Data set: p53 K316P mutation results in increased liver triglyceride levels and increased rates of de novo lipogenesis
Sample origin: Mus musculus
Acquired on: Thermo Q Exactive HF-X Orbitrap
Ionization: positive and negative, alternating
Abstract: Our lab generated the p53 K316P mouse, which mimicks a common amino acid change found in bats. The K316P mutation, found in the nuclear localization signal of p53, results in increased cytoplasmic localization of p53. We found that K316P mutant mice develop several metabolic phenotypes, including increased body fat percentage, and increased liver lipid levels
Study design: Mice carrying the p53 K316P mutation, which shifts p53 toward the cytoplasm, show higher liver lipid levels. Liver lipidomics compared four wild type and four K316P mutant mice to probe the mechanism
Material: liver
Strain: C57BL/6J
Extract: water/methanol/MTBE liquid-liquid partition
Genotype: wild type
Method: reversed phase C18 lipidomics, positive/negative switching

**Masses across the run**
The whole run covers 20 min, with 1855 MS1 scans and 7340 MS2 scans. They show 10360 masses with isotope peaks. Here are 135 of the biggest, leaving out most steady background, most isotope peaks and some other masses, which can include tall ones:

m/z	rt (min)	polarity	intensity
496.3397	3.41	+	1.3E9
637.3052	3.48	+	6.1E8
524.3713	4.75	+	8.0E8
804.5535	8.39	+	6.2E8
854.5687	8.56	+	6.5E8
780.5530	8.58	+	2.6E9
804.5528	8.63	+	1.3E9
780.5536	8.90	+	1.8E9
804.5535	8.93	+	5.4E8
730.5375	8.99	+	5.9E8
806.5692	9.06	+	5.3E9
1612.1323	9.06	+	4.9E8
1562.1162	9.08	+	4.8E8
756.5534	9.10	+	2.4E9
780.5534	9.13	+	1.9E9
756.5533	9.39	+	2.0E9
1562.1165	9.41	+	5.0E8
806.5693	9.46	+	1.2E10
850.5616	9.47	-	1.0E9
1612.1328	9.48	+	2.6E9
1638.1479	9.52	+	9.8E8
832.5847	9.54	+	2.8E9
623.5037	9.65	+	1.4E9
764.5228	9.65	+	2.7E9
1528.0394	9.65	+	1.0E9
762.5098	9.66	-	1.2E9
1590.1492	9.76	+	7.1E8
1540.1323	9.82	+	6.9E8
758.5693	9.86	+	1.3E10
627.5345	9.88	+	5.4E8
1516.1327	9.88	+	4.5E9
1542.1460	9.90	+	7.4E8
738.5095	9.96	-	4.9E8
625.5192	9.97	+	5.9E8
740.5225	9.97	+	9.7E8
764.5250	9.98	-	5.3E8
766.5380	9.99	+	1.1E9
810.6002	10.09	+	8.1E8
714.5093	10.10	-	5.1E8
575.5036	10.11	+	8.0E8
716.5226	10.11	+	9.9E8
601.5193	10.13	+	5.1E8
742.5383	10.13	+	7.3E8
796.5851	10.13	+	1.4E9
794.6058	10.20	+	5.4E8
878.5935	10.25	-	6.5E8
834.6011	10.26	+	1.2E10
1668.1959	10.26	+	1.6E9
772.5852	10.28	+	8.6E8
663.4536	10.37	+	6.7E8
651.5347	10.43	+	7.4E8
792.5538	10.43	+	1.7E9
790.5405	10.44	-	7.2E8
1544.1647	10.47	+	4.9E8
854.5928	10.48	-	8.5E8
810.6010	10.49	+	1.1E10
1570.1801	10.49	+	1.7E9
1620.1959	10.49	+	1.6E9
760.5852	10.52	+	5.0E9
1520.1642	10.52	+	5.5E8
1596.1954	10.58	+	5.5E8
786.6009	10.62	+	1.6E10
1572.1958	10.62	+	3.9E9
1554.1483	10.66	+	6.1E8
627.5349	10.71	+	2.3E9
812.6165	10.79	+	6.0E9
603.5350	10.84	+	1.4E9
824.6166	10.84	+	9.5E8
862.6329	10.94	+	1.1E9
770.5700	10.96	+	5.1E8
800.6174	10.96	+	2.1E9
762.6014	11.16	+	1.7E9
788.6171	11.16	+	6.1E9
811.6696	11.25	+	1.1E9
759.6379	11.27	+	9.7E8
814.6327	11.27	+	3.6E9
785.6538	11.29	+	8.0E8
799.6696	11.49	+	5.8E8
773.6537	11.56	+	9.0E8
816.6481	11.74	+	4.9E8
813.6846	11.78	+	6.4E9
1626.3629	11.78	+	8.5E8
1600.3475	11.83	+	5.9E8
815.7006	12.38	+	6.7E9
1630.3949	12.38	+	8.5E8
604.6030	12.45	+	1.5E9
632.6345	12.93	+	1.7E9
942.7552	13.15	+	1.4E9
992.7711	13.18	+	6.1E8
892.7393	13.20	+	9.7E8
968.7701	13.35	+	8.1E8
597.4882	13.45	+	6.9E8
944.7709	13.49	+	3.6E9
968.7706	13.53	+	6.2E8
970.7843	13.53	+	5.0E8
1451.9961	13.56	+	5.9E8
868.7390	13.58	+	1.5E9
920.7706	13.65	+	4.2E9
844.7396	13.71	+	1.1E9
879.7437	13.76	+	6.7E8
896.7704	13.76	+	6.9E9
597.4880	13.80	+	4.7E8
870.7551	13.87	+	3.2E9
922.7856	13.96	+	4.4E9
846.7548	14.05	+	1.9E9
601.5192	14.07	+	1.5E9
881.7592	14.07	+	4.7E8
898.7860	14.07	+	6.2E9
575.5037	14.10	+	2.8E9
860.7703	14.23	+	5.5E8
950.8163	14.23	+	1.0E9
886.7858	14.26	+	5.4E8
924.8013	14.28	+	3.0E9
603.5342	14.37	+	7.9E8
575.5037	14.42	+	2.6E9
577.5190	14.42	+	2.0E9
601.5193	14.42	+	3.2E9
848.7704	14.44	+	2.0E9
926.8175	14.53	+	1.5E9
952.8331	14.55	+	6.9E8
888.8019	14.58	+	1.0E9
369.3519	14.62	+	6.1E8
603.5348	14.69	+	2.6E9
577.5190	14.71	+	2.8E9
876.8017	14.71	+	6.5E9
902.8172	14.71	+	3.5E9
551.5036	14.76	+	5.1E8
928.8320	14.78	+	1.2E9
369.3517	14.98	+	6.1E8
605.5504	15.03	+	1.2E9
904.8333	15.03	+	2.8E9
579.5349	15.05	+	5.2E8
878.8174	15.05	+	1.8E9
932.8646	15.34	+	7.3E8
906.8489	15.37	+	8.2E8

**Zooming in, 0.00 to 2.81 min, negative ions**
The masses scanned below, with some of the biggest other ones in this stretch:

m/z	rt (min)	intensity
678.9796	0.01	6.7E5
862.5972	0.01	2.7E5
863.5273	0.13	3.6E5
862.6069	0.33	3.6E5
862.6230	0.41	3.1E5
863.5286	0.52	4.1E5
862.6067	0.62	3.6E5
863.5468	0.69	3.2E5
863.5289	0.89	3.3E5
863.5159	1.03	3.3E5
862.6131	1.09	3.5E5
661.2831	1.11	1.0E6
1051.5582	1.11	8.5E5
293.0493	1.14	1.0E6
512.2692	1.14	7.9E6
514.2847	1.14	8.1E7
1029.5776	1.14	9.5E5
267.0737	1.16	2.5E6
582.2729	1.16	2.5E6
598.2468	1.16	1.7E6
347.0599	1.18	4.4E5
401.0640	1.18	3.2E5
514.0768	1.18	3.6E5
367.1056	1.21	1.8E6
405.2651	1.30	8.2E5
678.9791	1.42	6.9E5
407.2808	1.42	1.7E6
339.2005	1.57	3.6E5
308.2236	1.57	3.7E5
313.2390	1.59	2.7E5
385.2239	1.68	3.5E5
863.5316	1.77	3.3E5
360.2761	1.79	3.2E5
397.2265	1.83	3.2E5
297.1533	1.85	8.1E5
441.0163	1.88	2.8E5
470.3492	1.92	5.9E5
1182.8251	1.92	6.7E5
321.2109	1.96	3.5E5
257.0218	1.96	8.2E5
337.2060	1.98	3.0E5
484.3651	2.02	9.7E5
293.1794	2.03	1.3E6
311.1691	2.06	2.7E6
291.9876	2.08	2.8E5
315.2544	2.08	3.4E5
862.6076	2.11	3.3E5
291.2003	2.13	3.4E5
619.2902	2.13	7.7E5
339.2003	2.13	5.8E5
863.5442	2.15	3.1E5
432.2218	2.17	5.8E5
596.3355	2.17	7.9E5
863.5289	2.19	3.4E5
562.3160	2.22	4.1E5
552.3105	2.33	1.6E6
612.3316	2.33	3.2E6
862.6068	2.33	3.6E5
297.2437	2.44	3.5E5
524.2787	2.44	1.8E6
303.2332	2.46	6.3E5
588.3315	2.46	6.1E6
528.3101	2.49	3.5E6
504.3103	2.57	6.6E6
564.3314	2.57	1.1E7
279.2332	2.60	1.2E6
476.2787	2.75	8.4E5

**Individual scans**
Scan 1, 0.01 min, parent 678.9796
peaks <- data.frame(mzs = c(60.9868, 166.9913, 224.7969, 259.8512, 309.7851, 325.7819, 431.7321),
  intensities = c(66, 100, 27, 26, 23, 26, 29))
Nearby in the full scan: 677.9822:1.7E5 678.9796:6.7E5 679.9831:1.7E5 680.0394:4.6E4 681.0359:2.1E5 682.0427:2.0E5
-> Reads as inorganic or metal-containing ion. Confidence 0.65.

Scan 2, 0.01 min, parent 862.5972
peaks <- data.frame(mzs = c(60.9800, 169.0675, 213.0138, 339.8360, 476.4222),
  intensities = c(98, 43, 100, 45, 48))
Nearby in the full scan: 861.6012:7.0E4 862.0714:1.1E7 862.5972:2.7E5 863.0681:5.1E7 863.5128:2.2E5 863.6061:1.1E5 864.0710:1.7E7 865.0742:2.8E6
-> Best ion formula, uncertain: C49H85NO9P-. The spectrum may be mixed.

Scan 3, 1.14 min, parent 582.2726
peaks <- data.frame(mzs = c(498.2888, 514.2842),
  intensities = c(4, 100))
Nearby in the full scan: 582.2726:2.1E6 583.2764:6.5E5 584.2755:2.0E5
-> Tentatively Taurocholic acid, CC(CCC(=O)NCCS(=O)(=O)O)C1CCC2C3C(O)CC4CC(O)CCC4(C)C3CC(O)C12C or a related isomer (C26H45NO7S, [M-H+HCOONa]-). This ion alone may not settle the call. Confidence 0.59.

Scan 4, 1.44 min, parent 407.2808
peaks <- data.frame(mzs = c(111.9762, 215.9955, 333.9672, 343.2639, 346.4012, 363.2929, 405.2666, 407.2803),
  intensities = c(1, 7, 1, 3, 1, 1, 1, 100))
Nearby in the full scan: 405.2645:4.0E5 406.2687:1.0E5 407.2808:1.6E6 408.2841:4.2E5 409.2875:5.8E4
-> Neutral losses: CO2 to 363.2929. Ion formula C24H39O5-; adduct and structure open.

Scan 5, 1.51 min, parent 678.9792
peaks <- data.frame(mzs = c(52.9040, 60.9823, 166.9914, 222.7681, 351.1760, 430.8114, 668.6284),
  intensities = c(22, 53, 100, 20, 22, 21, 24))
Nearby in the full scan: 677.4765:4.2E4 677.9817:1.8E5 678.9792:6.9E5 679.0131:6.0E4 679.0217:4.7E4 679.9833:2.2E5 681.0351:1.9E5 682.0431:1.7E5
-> Reads as inorganic or metal-containing ion. Confidence 0.65.

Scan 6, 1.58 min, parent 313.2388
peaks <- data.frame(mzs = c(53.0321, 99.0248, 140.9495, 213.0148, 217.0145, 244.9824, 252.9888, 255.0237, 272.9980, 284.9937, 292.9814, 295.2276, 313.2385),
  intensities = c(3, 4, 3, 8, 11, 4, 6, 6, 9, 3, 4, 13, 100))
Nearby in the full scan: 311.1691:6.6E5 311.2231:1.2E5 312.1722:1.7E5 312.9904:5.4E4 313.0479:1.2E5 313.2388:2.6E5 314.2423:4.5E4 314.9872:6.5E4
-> Ion formula C18H33O4-; adduct and structure open.

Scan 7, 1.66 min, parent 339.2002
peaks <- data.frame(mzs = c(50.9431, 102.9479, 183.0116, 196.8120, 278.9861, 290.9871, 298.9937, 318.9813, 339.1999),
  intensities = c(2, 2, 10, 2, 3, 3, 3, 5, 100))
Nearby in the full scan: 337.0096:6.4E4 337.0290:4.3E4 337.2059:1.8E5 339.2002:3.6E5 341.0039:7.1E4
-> Ion C19H31O3S-, likely [M-H]- of C19H32O3S; structure open.

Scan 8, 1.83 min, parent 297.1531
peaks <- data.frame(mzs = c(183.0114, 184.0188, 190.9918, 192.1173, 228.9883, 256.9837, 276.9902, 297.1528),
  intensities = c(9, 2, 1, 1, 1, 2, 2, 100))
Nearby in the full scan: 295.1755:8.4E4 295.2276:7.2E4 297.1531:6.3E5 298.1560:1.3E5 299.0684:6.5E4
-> Best ion formula, uncertain: C16H25O3S-. A better scan would help confirm this.

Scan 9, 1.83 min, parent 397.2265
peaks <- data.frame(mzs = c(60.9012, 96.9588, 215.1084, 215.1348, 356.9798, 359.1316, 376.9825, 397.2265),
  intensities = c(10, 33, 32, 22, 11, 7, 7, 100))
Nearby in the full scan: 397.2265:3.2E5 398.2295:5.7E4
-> Best ion formula, uncertain: C18H37O7S-. This ion alone may not settle the call.

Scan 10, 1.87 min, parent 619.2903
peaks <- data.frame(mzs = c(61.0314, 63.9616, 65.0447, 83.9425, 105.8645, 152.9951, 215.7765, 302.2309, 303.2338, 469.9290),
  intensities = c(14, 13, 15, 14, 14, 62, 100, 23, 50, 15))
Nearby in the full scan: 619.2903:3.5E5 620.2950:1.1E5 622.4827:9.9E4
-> Best ion formula, uncertain: C29H48O12P-. Much of the strong signal is not assigned to this ion.

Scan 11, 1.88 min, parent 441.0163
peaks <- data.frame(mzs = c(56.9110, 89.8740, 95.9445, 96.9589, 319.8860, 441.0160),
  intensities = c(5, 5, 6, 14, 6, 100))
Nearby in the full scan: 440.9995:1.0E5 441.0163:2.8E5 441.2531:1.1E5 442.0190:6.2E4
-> Reads as inorganic or metal-containing ion. Confidence 0.65.

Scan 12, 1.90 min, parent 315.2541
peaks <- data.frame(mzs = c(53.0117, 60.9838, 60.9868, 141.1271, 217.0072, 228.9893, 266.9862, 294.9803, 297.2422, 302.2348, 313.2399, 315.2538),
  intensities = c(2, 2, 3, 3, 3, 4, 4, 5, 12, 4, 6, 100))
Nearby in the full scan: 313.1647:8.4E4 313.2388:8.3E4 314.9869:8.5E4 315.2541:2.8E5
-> Best ion formula, uncertain: C18H35O4-.

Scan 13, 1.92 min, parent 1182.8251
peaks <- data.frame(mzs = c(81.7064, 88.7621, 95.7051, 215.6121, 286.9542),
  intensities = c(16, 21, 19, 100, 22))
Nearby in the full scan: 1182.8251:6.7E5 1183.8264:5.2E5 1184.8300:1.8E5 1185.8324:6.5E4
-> Best ion formula, uncertain: C62H108N11O11-. This ion alone may not settle the call. Much of the strong signal is not assigned to this ion.

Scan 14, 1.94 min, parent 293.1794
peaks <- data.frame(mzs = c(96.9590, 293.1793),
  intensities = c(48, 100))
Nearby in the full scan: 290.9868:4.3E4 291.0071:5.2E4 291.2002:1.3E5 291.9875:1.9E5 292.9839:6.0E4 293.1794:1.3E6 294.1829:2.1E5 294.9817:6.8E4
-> Ion C14H29O4S-, likely [M-H]- of C14H30O4S; structure open.

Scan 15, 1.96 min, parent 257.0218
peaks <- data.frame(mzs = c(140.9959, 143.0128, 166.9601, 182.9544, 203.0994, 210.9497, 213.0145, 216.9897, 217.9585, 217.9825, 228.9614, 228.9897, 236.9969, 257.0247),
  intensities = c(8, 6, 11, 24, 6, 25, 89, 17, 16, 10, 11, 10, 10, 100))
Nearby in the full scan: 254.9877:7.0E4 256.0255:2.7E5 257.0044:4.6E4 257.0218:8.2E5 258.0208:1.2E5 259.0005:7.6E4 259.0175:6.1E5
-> Probably not a sample metabolite as such: nickel adduct ion, NiC6H16N2O3Cl-. Confidence 0.73.

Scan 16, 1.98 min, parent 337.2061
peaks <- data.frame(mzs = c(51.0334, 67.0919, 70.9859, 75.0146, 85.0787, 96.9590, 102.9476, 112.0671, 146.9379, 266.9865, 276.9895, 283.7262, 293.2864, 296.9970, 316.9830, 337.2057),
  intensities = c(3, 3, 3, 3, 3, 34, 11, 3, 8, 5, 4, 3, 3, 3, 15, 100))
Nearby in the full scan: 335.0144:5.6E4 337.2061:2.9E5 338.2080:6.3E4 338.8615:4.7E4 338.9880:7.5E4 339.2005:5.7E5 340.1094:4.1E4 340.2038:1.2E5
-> Ion formula C16H33O5S-; adduct and structure open.

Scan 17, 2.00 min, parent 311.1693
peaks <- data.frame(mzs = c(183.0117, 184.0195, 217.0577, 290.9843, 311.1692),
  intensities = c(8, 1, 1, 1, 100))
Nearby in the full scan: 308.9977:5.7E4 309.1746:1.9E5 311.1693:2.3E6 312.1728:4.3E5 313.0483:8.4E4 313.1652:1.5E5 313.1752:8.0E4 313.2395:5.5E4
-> Ion formula C17H27O3S-; adduct and structure open. A better scan would help confirm this.

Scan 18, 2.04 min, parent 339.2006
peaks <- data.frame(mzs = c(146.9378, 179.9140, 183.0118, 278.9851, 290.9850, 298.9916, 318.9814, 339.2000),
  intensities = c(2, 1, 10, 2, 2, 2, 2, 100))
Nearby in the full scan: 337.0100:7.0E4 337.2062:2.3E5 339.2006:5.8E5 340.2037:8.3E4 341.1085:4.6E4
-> Ion C19H31O3S-, likely [M-H]- of C19H32O3S; structure open.

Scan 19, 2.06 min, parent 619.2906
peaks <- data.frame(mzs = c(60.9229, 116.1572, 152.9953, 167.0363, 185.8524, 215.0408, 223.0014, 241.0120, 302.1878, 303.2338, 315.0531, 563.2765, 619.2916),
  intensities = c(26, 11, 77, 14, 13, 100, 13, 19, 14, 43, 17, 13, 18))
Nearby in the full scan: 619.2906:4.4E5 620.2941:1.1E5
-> Assigned product ions: 315.0531 C16H11O7-, 303.2338 C20H31O2-, 241.0120 C6H10O8P-, 215.0408 C5H11O9-. Level 3: LPI 20:4 | C29H49O12P | [M-H]-.

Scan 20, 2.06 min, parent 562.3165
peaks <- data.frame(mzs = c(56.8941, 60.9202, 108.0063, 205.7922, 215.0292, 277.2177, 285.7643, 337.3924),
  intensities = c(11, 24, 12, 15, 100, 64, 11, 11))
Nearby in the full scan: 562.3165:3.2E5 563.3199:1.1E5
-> Best ion formula, uncertain: C27H49NO9P-.

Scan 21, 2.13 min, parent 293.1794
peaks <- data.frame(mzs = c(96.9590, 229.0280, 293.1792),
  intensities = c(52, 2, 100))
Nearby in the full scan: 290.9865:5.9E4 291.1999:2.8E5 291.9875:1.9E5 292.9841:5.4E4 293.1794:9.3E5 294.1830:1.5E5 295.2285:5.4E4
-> Ion C14H29O4S-, likely [M-H]- of C14H30O4S; structure open.

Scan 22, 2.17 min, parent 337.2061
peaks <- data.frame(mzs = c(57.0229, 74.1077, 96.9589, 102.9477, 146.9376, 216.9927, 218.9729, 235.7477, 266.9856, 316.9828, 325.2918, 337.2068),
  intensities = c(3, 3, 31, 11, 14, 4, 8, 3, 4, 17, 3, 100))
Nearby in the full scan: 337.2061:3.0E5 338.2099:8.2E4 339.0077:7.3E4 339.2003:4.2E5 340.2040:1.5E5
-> Ion formula C16H33O5S-; adduct and structure open. A better scan would help confirm this.

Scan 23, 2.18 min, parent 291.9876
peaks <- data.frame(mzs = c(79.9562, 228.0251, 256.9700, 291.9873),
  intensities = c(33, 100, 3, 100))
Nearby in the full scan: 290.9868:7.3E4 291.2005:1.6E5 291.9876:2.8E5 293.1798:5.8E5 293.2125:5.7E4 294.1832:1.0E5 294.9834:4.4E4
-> Best ion formula, uncertain: C8H4F6NO2S-.

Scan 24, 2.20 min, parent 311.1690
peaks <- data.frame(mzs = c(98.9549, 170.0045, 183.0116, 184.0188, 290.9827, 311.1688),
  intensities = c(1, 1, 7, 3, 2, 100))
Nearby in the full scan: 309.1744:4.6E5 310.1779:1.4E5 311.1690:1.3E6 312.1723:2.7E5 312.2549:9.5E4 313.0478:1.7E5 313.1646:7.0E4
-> Ion formula C17H27O3S-; adduct and structure open.

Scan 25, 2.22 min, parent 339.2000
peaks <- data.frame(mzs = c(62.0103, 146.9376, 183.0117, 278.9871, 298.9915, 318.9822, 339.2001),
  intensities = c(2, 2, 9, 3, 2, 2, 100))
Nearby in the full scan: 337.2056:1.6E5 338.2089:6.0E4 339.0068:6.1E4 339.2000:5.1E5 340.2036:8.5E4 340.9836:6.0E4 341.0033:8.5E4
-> Ion C19H31O3S-, likely [M-H]- of C19H32O3S; structure open.

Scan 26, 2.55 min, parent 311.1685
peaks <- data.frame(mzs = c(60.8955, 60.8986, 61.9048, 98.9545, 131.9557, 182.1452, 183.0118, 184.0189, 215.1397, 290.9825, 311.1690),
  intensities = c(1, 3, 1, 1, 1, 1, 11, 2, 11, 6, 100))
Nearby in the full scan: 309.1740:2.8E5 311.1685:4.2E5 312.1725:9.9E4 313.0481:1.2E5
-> Ion formula C17H27O3S-; adduct and structure open. A better scan would help confirm this.

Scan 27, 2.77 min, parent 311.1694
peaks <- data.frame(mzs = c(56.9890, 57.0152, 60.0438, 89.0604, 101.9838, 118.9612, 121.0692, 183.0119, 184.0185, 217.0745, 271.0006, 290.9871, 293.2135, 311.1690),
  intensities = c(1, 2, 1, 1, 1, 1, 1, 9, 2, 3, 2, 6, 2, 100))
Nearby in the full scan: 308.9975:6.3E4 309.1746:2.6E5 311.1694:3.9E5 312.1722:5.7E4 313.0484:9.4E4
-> Ion formula C17H27O3S-; adduct and structure open. A better scan would help confirm this.

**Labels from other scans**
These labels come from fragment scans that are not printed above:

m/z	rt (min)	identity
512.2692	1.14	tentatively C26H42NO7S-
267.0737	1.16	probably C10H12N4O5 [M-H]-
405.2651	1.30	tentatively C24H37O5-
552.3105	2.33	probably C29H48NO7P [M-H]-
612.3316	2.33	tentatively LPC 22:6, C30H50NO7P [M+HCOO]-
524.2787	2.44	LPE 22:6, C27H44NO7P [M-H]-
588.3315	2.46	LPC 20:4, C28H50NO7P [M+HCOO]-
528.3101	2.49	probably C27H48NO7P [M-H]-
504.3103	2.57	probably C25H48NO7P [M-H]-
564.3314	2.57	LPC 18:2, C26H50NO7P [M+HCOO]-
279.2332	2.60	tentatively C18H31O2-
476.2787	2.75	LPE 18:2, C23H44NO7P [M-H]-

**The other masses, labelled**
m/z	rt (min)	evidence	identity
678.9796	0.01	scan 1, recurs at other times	probably an inorganic or metal-containing ion (perhaps background, or a peak's tail)
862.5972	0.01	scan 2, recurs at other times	tentatively C49H85NO9P- (the spectrum may be mixed) (perhaps background, or a peak's tail)
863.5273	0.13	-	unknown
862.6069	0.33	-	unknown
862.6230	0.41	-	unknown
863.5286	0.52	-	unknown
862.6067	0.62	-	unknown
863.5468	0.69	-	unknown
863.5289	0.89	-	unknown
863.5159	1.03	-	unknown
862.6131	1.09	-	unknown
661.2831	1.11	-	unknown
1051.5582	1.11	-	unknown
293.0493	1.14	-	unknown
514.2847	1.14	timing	probably [M-H]- of the molecule that gives 582.2729 (tentatively Taurocholic acid or an isomer)
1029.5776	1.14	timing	probably [2M-H]- of the molecule that gives 582.2729 (tentatively Taurocholic acid or an isomer)
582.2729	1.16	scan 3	tentatively Taurocholic acid or an isomer, C26H45NO7S [M-H+HCOONa]-
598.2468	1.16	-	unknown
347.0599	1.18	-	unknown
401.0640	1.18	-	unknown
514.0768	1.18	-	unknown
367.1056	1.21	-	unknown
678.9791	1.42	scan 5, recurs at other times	probably an inorganic or metal-containing ion (perhaps background, or a peak's tail)
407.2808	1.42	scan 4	probably C24H39O5-
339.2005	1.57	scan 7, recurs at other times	probably C19H32O3S [M-H]- (perhaps background, or a peak's tail)
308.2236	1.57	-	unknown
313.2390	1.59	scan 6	probably C18H33O4-
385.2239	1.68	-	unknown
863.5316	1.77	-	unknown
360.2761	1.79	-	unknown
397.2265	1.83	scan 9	tentatively C18H37O7S-
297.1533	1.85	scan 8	tentatively C16H25O3S-
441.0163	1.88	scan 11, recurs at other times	probably an inorganic or metal-containing ion (perhaps background, or a peak's tail)
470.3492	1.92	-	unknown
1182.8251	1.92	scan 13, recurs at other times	tentatively C62H108N11O11- (the spectrum may be mixed) (perhaps background, or a peak's tail)
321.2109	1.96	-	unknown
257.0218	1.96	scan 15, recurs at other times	probably a nickel adduct ion (perhaps background, or a peak's tail)
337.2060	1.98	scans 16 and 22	probably C16H33O5S-
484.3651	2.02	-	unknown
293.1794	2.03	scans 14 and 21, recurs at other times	probably C14H30O4S [M-H]- (perhaps background, or a peak's tail)
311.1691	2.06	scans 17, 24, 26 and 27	probably C17H27O3S-
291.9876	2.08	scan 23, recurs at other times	tentatively C8H4F6NO2S- (perhaps background, or a peak's tail)
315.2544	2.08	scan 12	tentatively C18H35O4-
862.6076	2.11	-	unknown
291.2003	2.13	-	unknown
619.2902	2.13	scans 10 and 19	LPI 20:4, C29H49O12P [M-H]-
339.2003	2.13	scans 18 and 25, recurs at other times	probably C19H32O3S [M-H]- (perhaps background, or a peak's tail)
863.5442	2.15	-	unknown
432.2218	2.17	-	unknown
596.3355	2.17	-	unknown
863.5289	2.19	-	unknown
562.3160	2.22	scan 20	tentatively C27H49NO9P-
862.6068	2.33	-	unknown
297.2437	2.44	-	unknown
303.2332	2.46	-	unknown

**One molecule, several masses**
- At 1.16 min, 3 masses probably come from one molecule, tentatively Taurocholic acid or an isomer (C26H45NO7S): 582.2729 [M-H+HCOONa]-, 514.2847 [M-H]- and 1029.5776 [2M-H]-.